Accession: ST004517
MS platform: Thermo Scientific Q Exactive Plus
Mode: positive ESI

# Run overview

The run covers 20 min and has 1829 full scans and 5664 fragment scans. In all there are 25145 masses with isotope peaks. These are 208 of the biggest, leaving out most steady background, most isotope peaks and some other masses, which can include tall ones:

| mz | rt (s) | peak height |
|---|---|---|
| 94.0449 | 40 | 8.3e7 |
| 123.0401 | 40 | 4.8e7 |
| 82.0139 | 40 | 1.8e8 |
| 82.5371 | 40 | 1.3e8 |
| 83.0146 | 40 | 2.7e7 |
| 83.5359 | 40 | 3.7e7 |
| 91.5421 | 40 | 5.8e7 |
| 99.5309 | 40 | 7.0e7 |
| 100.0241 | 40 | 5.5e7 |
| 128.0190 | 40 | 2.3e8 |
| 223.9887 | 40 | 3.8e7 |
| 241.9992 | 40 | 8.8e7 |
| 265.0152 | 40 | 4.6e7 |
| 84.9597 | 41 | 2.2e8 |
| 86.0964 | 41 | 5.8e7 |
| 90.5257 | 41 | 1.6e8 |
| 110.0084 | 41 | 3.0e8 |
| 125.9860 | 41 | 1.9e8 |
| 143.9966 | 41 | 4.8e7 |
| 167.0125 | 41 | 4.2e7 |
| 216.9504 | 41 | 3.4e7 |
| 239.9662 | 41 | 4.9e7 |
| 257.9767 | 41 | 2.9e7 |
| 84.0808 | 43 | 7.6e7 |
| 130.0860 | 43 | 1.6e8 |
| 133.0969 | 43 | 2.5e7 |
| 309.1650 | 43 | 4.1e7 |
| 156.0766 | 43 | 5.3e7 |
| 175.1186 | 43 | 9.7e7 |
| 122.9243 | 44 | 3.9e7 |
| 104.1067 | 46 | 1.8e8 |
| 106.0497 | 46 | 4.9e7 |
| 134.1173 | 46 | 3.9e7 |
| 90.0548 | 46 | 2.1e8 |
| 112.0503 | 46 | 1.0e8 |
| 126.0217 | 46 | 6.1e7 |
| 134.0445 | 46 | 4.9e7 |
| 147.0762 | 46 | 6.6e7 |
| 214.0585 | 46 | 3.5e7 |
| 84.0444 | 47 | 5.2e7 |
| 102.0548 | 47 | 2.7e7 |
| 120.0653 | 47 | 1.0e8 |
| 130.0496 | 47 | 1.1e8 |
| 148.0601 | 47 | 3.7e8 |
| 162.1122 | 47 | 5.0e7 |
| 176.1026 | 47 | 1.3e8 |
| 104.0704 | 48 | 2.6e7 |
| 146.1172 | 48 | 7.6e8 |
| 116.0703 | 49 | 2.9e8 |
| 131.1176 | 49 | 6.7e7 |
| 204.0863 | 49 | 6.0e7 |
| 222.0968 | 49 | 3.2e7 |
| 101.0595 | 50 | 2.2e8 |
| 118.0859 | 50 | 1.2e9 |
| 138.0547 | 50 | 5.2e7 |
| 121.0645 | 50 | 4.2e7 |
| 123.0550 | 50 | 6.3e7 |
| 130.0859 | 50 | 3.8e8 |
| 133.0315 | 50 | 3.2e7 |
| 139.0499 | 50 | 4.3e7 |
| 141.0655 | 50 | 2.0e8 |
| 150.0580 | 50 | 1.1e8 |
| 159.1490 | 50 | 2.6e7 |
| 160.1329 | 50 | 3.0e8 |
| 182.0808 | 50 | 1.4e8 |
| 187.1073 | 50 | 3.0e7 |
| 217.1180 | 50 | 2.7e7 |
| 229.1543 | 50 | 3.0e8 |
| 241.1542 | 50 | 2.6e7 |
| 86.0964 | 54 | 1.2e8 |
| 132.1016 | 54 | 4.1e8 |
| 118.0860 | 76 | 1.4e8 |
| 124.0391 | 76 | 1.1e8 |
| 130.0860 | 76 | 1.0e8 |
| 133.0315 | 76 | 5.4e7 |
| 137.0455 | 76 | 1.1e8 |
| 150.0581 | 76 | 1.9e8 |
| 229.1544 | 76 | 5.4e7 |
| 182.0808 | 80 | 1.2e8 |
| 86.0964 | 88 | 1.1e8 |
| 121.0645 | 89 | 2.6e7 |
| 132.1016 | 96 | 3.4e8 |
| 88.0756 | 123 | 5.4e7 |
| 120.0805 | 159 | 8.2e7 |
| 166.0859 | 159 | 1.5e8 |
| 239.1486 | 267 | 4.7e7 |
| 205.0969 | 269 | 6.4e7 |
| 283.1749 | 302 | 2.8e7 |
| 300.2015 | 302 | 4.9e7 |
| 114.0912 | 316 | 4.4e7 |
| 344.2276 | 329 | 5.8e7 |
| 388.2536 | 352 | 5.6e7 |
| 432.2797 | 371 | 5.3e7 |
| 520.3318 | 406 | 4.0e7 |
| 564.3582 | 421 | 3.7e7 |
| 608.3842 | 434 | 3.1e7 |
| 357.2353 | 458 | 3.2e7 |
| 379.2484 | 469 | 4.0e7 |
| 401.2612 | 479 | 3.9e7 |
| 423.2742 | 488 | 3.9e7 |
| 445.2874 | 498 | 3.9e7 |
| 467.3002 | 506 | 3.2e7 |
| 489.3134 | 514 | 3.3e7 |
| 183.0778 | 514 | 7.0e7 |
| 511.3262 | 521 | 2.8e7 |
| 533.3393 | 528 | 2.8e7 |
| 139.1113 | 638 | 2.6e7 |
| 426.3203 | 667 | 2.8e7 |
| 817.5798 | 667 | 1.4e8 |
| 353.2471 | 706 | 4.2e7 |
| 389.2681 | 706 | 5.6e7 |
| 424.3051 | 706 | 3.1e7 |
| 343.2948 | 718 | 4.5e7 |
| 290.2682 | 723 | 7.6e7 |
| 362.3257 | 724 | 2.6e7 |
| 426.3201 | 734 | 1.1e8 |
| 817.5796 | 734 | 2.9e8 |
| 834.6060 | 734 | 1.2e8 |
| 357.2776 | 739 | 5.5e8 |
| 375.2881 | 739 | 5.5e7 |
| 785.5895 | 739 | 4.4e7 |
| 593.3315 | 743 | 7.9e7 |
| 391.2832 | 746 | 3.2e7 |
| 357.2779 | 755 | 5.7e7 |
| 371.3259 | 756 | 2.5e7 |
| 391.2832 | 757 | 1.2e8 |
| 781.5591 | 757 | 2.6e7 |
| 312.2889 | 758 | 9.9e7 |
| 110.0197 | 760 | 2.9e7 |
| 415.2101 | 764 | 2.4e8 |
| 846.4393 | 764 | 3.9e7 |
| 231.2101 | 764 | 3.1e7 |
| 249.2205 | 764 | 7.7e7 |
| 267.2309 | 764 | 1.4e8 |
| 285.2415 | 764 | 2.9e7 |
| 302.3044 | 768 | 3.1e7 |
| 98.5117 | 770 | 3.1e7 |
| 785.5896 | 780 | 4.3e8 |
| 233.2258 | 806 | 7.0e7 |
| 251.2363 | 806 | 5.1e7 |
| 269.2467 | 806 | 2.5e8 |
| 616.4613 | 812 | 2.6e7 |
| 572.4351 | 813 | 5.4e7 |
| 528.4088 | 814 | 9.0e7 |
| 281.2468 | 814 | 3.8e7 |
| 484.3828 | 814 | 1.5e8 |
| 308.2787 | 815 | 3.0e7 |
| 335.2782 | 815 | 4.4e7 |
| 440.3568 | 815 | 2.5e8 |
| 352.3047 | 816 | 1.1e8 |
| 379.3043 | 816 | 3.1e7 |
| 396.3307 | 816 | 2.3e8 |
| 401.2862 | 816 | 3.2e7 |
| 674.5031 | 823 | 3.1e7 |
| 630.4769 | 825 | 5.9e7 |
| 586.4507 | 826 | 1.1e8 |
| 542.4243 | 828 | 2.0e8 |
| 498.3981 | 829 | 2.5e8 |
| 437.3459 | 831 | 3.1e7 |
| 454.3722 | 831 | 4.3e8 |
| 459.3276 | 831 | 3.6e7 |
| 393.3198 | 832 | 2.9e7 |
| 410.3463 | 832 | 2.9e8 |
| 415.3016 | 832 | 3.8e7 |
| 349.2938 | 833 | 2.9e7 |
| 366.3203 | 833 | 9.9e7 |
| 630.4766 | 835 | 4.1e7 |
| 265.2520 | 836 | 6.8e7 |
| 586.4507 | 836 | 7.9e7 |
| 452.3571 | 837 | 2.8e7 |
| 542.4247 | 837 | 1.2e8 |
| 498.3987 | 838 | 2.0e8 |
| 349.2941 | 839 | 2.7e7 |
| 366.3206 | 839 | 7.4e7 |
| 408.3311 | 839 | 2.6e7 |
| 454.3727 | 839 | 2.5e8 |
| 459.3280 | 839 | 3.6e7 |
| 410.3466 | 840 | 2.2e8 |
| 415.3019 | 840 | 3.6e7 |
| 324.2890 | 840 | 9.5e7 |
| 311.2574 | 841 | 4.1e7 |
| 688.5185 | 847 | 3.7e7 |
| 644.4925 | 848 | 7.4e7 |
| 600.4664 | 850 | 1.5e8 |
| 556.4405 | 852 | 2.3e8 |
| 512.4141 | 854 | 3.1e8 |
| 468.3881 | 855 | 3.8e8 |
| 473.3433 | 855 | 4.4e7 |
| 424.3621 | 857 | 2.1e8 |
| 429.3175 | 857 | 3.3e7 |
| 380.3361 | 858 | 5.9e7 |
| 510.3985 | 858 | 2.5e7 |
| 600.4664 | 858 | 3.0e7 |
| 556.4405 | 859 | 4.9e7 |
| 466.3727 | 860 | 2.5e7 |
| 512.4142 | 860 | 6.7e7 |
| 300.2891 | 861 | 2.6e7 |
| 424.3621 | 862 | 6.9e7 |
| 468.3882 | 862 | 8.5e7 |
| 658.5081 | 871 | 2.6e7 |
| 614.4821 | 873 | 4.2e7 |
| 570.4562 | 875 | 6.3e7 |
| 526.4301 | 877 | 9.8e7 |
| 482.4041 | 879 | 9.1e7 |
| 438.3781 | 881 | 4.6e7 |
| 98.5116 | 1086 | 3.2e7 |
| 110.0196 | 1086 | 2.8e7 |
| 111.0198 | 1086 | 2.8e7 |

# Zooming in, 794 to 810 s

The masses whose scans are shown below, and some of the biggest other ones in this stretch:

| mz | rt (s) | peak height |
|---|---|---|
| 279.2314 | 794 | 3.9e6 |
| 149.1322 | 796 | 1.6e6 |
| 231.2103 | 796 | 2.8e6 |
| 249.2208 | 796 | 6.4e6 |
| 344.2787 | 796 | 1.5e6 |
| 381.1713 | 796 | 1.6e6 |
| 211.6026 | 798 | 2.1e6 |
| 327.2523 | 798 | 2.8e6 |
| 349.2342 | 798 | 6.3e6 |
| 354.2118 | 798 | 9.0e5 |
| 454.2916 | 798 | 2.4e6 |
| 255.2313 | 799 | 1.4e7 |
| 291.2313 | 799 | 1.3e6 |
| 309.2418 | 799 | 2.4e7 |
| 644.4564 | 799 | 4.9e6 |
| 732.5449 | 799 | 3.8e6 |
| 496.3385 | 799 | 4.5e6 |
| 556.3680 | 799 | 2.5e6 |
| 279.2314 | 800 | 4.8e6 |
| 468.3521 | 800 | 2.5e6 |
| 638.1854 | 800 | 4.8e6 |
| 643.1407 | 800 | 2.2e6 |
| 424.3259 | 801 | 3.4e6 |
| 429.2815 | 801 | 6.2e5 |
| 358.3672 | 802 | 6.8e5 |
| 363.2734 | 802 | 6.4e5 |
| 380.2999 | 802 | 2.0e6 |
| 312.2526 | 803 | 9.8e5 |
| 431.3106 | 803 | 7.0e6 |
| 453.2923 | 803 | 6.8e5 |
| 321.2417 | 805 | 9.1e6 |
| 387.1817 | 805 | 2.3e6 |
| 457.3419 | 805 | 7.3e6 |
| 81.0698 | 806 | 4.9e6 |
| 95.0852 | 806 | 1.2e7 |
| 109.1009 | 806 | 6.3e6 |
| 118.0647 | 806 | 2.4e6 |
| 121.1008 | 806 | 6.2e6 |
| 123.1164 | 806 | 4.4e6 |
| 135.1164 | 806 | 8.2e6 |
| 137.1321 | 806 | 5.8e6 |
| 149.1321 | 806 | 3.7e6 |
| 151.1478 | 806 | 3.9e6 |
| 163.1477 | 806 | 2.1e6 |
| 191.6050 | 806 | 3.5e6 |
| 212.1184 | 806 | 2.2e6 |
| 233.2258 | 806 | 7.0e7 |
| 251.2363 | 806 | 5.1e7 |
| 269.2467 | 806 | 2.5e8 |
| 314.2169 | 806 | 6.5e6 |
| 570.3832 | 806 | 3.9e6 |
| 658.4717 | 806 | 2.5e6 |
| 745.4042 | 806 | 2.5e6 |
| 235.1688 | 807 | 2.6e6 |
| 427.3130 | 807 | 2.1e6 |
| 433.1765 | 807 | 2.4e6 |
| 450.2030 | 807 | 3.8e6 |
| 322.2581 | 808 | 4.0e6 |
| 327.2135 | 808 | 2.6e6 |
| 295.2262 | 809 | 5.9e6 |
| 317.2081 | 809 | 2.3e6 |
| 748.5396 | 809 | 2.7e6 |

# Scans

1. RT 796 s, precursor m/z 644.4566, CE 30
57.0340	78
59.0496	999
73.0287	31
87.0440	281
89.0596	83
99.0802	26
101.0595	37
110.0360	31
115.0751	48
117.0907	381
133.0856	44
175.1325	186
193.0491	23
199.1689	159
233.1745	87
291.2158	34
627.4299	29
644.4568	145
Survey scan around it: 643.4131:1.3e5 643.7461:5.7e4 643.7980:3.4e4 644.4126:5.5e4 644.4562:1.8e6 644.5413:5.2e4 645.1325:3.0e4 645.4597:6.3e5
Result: Ion C31H66NO12+, likely [M+NH4]+ of C31H62O12; structure open. Estimated probability 0.78.
Peaks:
- 57.0340: C3H5O+
- 59.0496: C3H7O+
- 87.0440: C4H7O2+
- 89.0596: C4H9O2+
- 115.0751: C6H11O2+
- 117.0907: C6H13O2+
- 175.1325: C9H19O3+
- 199.1689: C12H23O2+
- 233.1745: C12H25O4+
- 644.4568: C31H66NO12+ (precursor)

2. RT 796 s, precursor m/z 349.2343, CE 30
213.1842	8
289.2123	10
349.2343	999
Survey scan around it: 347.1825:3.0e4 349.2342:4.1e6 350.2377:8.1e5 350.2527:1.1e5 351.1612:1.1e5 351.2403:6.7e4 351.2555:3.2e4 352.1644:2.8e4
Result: Ion C19H34NaO4+, likely [M+Na]+ of C19H34O4; structure open. Another ion of the same compound would help confirm this. Estimated probability 0.91.
Peaks:
- 213.1842: C13H25O2+
- 289.2123: C17H30NaO2+
- 349.2343: C19H34NaO4+ (precursor)

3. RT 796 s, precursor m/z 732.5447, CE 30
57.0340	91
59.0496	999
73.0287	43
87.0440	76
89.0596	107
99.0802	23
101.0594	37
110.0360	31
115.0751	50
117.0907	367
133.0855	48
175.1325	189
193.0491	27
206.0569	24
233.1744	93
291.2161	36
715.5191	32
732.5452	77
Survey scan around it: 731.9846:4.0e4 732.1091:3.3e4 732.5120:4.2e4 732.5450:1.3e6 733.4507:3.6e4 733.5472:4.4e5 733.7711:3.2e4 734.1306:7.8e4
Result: C36H74O13, seen as [M+NH4]+; assigned to PPG (12), CC(O)COC(C)COC(C)COC(C)COC(C)COC(C)COC(C)COC(C)COC(C)COC(C)COC(C)COC(C)CO. Estimated probability 0.92. Class: Organooxygen compounds.
Peaks:
- 57.0340: C3H5O+
- 59.0496: C3H7O+
- 73.0287: C3H5O2+
- 87.0440: C4H7O2+
- 89.0596: C4H9O2+ (*COC(C)CO)
- 115.0751: C6H11O2+
- 117.0907: C6H13O2+
- 175.1325: C9H19O3+
- 233.1744: C12H25O4+
- 732.5452: C36H78NO13+ (precursor)
Chance of each structure for C36H74O13 [M+NH4]+:
- 0.92 PPG (12), CC(O)COC(C)COC(C)COC(C)COC(C)COC(C)COC(C)COC(C)COC(C)COC(C)COC(C)COC(C)CO
- 0.08 other

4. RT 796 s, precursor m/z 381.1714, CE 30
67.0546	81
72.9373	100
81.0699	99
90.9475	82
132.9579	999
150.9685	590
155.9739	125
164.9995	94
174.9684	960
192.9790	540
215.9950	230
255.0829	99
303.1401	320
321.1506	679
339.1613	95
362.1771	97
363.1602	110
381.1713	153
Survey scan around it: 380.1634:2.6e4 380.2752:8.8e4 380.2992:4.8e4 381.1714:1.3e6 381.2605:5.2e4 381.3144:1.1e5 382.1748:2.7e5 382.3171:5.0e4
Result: Mass differences fit H2O to 363.1602, C2H4O2 to 321.1506. By mass alone: 81.0699 C6H9+, 67.0546 C5H7+.

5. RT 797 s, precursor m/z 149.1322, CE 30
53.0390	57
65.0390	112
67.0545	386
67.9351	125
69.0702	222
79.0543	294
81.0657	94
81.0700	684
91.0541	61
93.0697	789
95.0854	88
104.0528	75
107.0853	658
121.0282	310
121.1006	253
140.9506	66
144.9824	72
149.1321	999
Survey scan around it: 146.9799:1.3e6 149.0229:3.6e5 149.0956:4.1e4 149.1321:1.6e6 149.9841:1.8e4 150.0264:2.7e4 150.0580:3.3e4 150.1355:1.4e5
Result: Ion formula C11H17+; adduct and structure open. Estimated probability 1.00.
Peaks:
- 53.0390: C4H5+
- 65.0390: C5H5+
- 67.0545: C5H7+
- 69.0702: C5H9+
- 79.0543: C6H7+
- 81.0700: C6H9+
- 91.0541: C7H7+
- 93.0697: C7H9+
- 95.0854: C7H11+
- 107.0853: C8H11+
- 121.1006: C9H13+
- 149.1321: C11H17+ (precursor)

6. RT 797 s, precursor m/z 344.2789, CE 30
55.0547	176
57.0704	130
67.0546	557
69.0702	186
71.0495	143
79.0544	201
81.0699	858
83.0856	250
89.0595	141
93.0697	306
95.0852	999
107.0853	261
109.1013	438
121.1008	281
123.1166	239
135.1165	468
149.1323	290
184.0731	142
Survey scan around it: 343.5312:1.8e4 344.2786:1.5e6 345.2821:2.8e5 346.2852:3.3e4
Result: Appears at about the same time as scan 2, and together they fit one molecule, C19H34O4, as [M+Na]+ there and [M+NH4]+ here. That would make the ion C19H38NO4+.
Peaks:
- 55.0547: C4H7+
- 57.0704: C4H9+
- 67.0546: C5H7+
- 69.0702: C5H9+
- 71.0495: C4H7O+
- 79.0544: C6H7+
- 81.0699: C6H9+
- 83.0856: C6H11+
- 93.0697: C7H9+
- 95.0852: C7H11+
- 107.0853: C8H11+
- 109.1013: C8H13+
- 121.1008: C9H13+
- 123.1166: C9H15+
- 135.1165: C10H15+
- 149.1323: C11H17+

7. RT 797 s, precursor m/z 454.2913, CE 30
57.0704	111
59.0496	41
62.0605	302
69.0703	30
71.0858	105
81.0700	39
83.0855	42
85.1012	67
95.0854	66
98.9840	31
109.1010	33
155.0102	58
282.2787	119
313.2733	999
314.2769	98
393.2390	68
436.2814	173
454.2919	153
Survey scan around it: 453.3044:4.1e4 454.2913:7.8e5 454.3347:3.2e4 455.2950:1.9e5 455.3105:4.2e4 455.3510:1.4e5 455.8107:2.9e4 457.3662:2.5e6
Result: [M+H]+ of LPE 16:0, C21H44NO7P (rule-based lipid annotation). The spectrum gives chain length, not branching or attachment site.
Peaks:
- 57.0704: C4H9+
- 59.0496: C3H7O+
- 62.0605: C2H8NO+
- 71.0858: C5H11+
- 83.0855: C6H11+
- 85.1012: C6H13+
- 95.0854: C7H11+
- 155.0102: C3H8O5P+
- 282.2787: C18H36NO+
- 313.2733: C19H37O3+
- 393.2390: C19H38O6P+
- 436.2814: C21H43NO6P+
- 454.2919: C21H45NO7P+ (precursor)

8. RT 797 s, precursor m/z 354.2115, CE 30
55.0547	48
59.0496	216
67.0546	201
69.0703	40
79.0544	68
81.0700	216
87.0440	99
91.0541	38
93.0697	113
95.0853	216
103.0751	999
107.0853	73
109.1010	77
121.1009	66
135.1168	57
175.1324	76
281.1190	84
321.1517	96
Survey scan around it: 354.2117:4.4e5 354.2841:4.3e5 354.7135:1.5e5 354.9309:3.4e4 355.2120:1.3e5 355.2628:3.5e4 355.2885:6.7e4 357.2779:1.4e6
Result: Formula candidates: C15H32NO8+ 0.84. Top candidate: [M+NH4]+ of C15H28O8. If C15H32NO8+: assigned product ions: 175.1324 C9H19O3+, 135.1168 C10H15+, 121.1009 C9H13+, 109.1010 C8H13+, 107.0853 C8H11+, 103.0751 C5H11O2+, 95.0853 C7H11+, 93.0697 C7H9+, 87.0440 C4H7O2+, 81.0700 C6H9+, 79.0544 C6H7+, 69.0703 C5H9+, 67.0546 C5H7+, 59.0496 C3H7O+, 55.0547 C4H7+. The spectrum may be mixed.

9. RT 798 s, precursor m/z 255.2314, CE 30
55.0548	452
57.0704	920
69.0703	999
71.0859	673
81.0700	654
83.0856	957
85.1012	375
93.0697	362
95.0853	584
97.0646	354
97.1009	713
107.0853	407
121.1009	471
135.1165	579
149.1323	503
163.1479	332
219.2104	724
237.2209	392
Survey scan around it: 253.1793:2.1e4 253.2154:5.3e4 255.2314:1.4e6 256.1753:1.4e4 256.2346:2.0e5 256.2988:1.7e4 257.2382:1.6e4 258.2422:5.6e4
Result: Ion formula C16H31O2+; adduct and structure open. Estimated probability 1.00.
Peaks:
- 55.0548: C4H7+
- 57.0704: C4H9+
- 69.0703: C5H9+
- 71.0859: C5H11+
- 81.0700: C6H9+
- 83.0856: C6H11+
- 85.1012: C6H13+
- 93.0697: C7H9+
- 95.0853: C7H11+
- 97.0646: C6H9O+
- 97.1009: C7H13+
- 107.0853: C8H11+
- 121.1009: C9H13+
- 135.1165: C10H15+
- 219.2104: C16H27+
- 237.2209: C16H29O+

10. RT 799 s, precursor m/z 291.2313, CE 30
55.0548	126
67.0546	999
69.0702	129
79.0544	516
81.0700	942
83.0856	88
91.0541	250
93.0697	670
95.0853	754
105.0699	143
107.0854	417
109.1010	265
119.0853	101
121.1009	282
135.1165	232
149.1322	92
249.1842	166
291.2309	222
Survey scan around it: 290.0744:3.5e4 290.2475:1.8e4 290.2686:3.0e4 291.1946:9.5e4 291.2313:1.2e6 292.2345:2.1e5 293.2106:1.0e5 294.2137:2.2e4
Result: Ion formula C19H31O2+; adduct and structure open. Estimated probability 1.00.
Peaks:
- 55.0548: C4H7+
- 67.0546: C5H7+
- 69.0702: C5H9+
- 79.0544: C6H7+
- 81.0700: C6H9+
- 83.0856: C6H11+
- 91.0541: C7H7+
- 93.0697: C7H9+
- 95.0853: C7H11+
- 105.0699: C8H9+
- 107.0854: C8H11+
- 109.1010: C8H13+
- 119.0853: C9H11+
- 121.1009: C9H13+
- 135.1165: C10H15+
- 149.1322: C11H17+
- 249.1842: C16H25O2+
- 291.2309: C19H31O2+ (precursor)

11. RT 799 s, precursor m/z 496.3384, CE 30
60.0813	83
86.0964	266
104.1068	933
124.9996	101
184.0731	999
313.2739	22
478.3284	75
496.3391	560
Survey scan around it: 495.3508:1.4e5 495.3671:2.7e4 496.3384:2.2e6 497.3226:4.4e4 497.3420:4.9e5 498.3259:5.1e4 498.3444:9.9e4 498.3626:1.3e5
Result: lysophosphatidylcholine; LPC 16:0; C24H50NO7P; [M+H]+.
Peaks:
- 60.0813: C3H10N+
- 86.0964: C5H12N+
- 104.1068: C5H14NO+
- 124.9996: C2H6O4P+
- 184.0731: C5H15NO4P+
- 478.3284: C24H49NO6P+
- 496.3391: C24H51NO7P+ (precursor)

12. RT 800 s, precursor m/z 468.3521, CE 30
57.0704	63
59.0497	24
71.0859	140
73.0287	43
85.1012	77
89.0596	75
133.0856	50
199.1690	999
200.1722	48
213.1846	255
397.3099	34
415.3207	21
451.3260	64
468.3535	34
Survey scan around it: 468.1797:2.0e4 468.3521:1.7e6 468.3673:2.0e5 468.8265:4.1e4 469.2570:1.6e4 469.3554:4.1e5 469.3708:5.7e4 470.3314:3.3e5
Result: Ion C23H50NO8+, likely [M+NH4]+ of C23H46O8; structure open. Estimated probability 0.93.
Peaks:
- 57.0704: C4H9+
- 71.0859: C5H11+
- 73.0287: C3H5O2+
- 85.1012: C6H13+
- 89.0596: C4H9O2+
- 199.1690: C12H23O2+
- 213.1846: C13H25O2+
- 451.3260: C23H47O8+
- 468.3535: C23H50NO8+ (precursor)

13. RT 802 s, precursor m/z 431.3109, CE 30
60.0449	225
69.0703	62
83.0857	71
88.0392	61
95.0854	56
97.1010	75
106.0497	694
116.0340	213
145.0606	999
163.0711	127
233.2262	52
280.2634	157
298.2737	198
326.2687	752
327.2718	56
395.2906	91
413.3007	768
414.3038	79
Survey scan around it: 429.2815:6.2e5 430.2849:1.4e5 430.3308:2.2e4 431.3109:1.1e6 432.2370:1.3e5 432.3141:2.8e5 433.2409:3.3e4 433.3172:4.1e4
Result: Ion C22H43N2O6+, likely [M+H]+ of C22H42N2O6; structure open. Estimated probability 0.98.
Peaks:
- 60.0449: C2H6NO+
- 69.0703: C5H9+
- 83.0857: C6H11+
- 88.0392: C3H6NO2+
- 95.0854: C7H11+
- 97.1010: C7H13+
- 106.0497: C3H8NO3+
- 116.0340: C4H6NO3+
- 145.0606: C5H9N2O3+
- 163.0711: C5H11N2O4+
- 233.2262: C17H29+
- 280.2634: C18H34NO+
- 298.2737: C18H36NO2+
- 326.2687: C19H36NO3+
- 395.2906: C22H39N2O4+
- 413.3007: C22H41N2O5+

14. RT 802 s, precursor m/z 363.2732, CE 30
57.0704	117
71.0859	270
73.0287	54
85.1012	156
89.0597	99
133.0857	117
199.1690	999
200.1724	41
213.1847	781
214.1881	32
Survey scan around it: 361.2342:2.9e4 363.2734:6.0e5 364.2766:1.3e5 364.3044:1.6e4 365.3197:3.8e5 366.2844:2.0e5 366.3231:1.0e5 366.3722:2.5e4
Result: Ion formula C19H39O6+; adduct and structure open. Estimated probability 0.94. Class: Fatty Acyls.
Peaks:
- 57.0704: C4H9+
- 71.0859: C5H11+
- 73.0287: C3H5O2+
- 85.1012: C6H13+
- 89.0597: C4H9O2+
- 199.1690: C12H23O2+
- 213.1847: C13H25O2+

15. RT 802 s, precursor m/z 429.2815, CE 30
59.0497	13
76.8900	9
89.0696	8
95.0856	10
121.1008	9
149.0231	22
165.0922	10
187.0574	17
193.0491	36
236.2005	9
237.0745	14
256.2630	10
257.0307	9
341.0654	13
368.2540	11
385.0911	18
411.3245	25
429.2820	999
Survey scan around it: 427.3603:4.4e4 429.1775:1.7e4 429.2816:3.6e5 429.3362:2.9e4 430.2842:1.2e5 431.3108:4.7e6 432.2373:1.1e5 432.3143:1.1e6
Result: Ion formula C21H42NaO7+; adduct and structure open. Another ion of the same compound would help confirm this.

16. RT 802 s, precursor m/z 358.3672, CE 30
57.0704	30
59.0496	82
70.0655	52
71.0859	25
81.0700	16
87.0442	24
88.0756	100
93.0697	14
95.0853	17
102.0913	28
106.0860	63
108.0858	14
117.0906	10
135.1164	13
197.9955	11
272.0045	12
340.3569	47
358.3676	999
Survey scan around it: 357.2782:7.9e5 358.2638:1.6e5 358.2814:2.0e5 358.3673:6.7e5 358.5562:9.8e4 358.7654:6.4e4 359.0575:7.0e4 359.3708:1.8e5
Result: Ion formula C22H48NO2+; adduct and structure open. This scan alone may not settle the call. Estimated probability 0.97.
Peaks:
- 57.0704: C4H9+
- 59.0496: C3H7O+
- 71.0859: C5H11+
- 81.0700: C6H9+
- 87.0442: C4H7O2+
- 93.0697: C7H9+
- 95.0853: C7H11+
- 117.0906: C6H13O2+
- 135.1164: C10H15+
- 340.3569: C22H46NO+
- 358.3676: C22H48NO2+ (precursor)

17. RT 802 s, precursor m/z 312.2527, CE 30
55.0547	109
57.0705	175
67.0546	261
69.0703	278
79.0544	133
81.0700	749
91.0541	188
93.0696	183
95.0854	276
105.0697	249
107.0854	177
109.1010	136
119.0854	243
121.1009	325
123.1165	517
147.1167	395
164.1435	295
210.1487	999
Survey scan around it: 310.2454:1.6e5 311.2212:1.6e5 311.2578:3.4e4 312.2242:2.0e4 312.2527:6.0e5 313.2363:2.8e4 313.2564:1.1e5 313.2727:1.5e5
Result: Ion formula C18H34NO3+; adduct and structure open. Estimated probability 0.97.
Peaks:
- 55.0547: C4H7+
- 57.0705: C4H9+
- 67.0546: C5H7+
- 69.0703: C5H9+
- 79.0544: C6H7+
- 81.0700: C6H9+
- 91.0541: C7H7+
- 93.0696: C7H9+
- 95.0854: C7H11+
- 105.0697: C8H9+
- 107.0854: C8H11+
- 109.1010: C8H13+
- 119.0854: C9H11+
- 121.1009: C9H13+
- 123.1165: C9H15+
- 147.1167: C11H15+
- 164.1435: C11H18N+
- 210.1487: C12H20NO2+

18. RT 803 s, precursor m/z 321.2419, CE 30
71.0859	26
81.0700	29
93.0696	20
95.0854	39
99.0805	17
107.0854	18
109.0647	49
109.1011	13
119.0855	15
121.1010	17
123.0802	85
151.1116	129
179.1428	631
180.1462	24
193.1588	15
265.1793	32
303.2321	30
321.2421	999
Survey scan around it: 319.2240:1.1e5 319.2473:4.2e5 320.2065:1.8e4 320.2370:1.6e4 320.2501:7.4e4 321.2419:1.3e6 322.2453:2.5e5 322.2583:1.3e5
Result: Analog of FA 18:3;O; mass difference +26.0157, +C2H2. So [M+H]+ of C20H32O3. Treat the relationship as a lead only.
Peaks:
- 71.0859: C5H11+
- 81.0700: C6H9+
- 93.0696: C7H9+
- 95.0854: C7H11+
- 99.0805: C6H11O+
- 107.0854: C8H11+
- 109.0647: C7H9O+
- 109.1011: C8H13+
- 119.0855: C9H11+
- 121.1010: C9H13+
- 123.0802: C8H11O+
- 151.1116: C10H15O+
- 179.1428: C12H19O+
- 303.2321: C20H31O2+
- 321.2421: C20H33O3+ (precursor)

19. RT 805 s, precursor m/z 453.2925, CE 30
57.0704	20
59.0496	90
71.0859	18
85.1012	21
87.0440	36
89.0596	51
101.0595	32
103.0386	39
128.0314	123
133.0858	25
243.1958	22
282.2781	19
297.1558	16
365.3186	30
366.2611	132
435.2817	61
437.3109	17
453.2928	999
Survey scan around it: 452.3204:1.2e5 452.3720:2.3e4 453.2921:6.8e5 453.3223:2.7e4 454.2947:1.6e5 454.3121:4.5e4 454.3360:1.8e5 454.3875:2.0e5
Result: Appears at about the same time as scan 13, and together they fit one molecule, C22H42N2O6, as [M+H]+ there and [M+Na]+ here. So this ion is probably C22H42N2NaO6+.
Peaks:
- 57.0704: C4H9+
- 59.0496: C3H7O+
- 71.0859: C5H11+
- 85.1012: C6H13+
- 87.0440: C4H7O2+
- 101.0595: C5H9O2+
- 103.0386: C4H7O3+
- 128.0314: C3H7NNaO3+
- 243.1958: C14H27O3+
- 282.2781: C18H36NO+
- 366.2611: C19H37NNaO4+
- 435.2817: C22H40N2NaO5+
- 453.2928: C22H42N2NaO6+ (precursor)

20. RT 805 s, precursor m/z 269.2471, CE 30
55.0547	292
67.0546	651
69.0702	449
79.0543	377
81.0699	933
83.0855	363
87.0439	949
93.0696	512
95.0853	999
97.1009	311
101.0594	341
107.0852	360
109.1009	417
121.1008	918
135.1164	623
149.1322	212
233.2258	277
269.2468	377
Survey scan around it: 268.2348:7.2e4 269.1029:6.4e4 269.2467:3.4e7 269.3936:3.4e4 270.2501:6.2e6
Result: Ion formula C17H33O2+; adduct and structure open. Estimated probability 1.00.
Peaks:
- 55.0547: C4H7+
- 67.0546: C5H7+
- 69.0702: C5H9+
- 79.0543: C6H7+
- 81.0699: C6H9+
- 83.0855: C6H11+
- 87.0439: C4H7O2+
- 93.0696: C7H9+
- 95.0853: C7H11+
- 97.1009: C7H13+
- 101.0594: C5H9O2+
- 107.0852: C8H11+
- 109.1009: C8H13+
- 121.1008: C9H13+
- 135.1164: C10H15+
- 233.2258: C17H29+
- 269.2468: C17H33O2+ (precursor)

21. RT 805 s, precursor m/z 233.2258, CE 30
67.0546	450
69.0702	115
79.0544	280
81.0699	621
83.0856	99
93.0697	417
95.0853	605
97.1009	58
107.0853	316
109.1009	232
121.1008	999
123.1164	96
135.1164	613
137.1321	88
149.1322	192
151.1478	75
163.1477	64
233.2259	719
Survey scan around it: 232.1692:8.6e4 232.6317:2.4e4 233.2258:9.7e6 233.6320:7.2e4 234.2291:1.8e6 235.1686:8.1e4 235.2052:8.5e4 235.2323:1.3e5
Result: Elutes with scan 20, and together they fit one molecule, C17H32O2, as [M+H]+ there and [M+H-2H2O]+ here. That would make the ion C17H29+.
Peaks:
- 67.0546: C5H7+
- 69.0702: C5H9+
- 79.0544: C6H7+
- 81.0699: C6H9+
- 83.0856: C6H11+
- 93.0697: C7H9+
- 95.0853: C7H11+
- 97.1009: C7H13+
- 107.0853: C8H11+
- 109.1009: C8H13+
- 121.1008: C9H13+
- 123.1164: C9H15+
- 135.1164: C10H15+
- 137.1321: C10H17+
- 149.1322: C11H17+
- 151.1478: C11H19+
- 163.1477: C12H19+
- 233.2259: C17H29+ (precursor)

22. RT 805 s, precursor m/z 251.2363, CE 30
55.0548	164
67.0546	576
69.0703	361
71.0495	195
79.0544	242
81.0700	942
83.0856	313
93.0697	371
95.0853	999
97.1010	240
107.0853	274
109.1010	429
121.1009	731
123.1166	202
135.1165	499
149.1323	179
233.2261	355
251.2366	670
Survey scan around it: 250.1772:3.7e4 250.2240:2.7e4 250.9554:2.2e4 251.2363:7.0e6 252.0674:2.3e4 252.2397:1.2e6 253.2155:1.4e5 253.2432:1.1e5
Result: Elutes with scan 20, and the two masses fit one molecule, C17H32O2, as [M+H]+ there and [M+H-H2O]+ here. That would make the ion C17H31O+.
Peaks:
- 55.0548: C4H7+
- 67.0546: C5H7+
- 69.0703: C5H9+
- 71.0495: C4H7O+
- 79.0544: C6H7+
- 81.0700: C6H9+
- 83.0856: C6H11+
- 93.0697: C7H9+
- 95.0853: C7H11+
- 97.1010: C7H13+
- 107.0853: C8H11+
- 109.1010: C8H13+
- 121.1009: C9H13+
- 123.1166: C9H15+
- 135.1165: C10H15+
- 149.1323: C11H17+
- 233.2261: C17H29+
- 251.2366: C17H31O+ (precursor)

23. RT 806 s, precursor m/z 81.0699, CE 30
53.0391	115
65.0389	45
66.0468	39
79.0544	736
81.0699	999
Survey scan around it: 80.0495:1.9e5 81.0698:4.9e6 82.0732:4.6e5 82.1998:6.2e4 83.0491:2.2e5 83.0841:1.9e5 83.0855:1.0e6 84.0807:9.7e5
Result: Elutes with scan 20, whose fragments include this mass, so it may be a piece broken off in the ion source. From this scan alone: Ion formula C6H9+; adduct and structure open. May be an in-source fragment.

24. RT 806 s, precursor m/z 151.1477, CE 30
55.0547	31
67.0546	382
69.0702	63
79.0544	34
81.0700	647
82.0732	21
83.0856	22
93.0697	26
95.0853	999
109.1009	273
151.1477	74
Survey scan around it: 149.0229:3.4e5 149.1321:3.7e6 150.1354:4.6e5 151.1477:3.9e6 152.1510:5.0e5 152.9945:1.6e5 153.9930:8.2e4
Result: Ion formula C11H19+; adduct and structure open. Estimated probability 1.00.
Peaks:
- 67.0546: C5H7+
- 69.0702: C5H9+
- 81.0700: C6H9+
- 95.0853: C7H11+
- 109.1009: C8H13+
- 151.1477: C11H19+ (precursor)

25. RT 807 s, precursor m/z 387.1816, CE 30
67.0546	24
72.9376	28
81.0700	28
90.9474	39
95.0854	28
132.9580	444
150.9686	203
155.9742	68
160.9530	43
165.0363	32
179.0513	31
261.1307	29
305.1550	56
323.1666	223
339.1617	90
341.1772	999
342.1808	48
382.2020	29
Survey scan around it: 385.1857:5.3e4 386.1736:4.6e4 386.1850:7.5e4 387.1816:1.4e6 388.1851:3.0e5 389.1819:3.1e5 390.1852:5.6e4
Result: Mass differences fit CH2O2 to 341.1772, CH2O2 + H2O to 323.1666.

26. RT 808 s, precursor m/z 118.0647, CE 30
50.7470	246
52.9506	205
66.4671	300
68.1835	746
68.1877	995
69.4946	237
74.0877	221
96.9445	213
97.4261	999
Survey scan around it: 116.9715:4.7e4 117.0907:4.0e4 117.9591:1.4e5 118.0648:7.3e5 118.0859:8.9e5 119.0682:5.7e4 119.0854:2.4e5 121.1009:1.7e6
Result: Tentative composition C8H8N+. Some main peaks are unassigned, so the spectrum may be mixed. The spectrum may be mixed.

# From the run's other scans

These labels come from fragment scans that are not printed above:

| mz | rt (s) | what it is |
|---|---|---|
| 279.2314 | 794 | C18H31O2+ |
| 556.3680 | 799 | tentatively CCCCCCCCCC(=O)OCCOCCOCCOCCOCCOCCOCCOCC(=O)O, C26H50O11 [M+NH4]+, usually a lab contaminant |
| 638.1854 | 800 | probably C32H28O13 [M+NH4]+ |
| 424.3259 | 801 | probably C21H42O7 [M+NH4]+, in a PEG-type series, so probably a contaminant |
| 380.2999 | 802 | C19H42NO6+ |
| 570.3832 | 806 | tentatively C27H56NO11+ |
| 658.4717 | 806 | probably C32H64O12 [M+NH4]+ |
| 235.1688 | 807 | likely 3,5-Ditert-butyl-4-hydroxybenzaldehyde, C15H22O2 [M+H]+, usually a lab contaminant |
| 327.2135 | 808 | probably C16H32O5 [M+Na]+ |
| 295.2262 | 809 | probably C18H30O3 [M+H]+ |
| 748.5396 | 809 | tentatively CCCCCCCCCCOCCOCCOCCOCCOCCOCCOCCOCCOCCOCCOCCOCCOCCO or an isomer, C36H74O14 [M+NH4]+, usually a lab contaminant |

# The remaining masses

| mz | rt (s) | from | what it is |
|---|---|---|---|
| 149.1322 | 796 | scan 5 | C11H17+ |
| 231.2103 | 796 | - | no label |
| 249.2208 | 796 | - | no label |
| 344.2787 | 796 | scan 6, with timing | probably [M+NH4]+ of the molecule that gives 349.2342 (C19H34O4) |
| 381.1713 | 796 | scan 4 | no label |
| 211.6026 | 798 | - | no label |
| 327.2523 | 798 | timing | probably [M+H]+ of the molecule that gives 349.2342 (C19H34O4) |
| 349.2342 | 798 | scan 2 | probably C19H34O4 [M+Na]+ |
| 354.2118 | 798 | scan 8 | no label |
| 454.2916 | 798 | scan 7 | LPE 16:0, C21H44NO7P [M+H]+ |
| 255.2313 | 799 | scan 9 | C16H31O2+ |
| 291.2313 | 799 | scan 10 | C19H31O2+ |
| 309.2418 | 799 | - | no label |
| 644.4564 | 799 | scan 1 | probably C31H62O12 [M+NH4]+ |
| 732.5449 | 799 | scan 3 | PPG (12), C36H74O13 [M+NH4]+, usually a lab contaminant |
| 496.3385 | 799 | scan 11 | LPC 16:0, C24H50NO7P [M+H]+ |
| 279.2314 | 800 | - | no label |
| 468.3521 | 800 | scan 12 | probably C23H46O8 [M+NH4]+, in a PEG-type series, so probably a contaminant |
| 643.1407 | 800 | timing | probably [M+Na]+ of the molecule that gives 638.1854 (C32H28O13) |
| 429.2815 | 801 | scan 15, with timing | probably [M+Na]+ of the molecule that gives 424.3259 (C21H42O7), in a PEG-type series, so probably a contaminant |
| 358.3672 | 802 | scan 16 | probably C22H48NO2+ |
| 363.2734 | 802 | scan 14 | C19H39O6+ |
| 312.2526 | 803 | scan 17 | C18H34NO3+ |
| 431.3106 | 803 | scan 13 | probably C22H42N2O6 [M+H]+ |
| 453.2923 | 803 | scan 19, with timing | probably [M+Na]+ of the molecule that gives 431.3106 (C22H42N2O6) |
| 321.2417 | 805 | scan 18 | probably C20H32O3 [M+H]+ |
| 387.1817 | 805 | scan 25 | no label |
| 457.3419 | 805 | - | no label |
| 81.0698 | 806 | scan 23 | probably C6H9+ |
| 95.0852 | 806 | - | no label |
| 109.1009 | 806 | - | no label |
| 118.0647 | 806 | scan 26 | tentatively C8H8N+ (the spectrum may be mixed) |
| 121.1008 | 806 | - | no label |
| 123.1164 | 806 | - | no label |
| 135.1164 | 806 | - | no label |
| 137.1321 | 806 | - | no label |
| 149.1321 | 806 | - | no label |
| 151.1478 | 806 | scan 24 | C11H19+ |
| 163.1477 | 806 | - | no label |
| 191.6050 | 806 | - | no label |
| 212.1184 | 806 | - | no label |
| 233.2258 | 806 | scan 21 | C17H29+ |
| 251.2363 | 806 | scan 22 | C17H31O+ |
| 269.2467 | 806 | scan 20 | C17H33O2+ |
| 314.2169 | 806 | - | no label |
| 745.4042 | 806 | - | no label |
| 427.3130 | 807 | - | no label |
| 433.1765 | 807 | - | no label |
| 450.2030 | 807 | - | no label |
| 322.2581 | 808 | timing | probably [M+NH4]+ of the molecule that gives 327.2135 (C16H32O5) |
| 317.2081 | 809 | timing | probably [M+Na]+ of the molecule that gives 295.2262 (C18H30O3) |

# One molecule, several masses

- At 798 s, 3 masses probably come from one molecule, C19H34O4: 349.2342 [M+Na]+, 327.2523 [M+H]+ and 344.2787 [M+NH4]+.
- At 800 s, 2 masses probably come from one molecule, C32H28O13: 638.1854 [M+NH4]+ and 643.1407 [M+Na]+.
- At 801 s, 2 masses probably come from one molecule, C21H42O7, in a PEG-type series, so probably a contaminant: 424.3259 [M+NH4]+ and 429.2815 [M+Na]+.
- At 803 s, 2 masses probably come from one molecule, C22H42N2O6: 431.3106 [M+H]+ and 453.2923 [M+Na]+.
- At 808 s, 2 masses probably come from one molecule, C16H32O5: 327.2135 [M+Na]+ and 322.2581 [M+NH4]+.
- At 809 s, 2 masses probably come from one molecule, C18H30O3: 295.2262 [M+H]+ and 317.2081 [M+Na]+.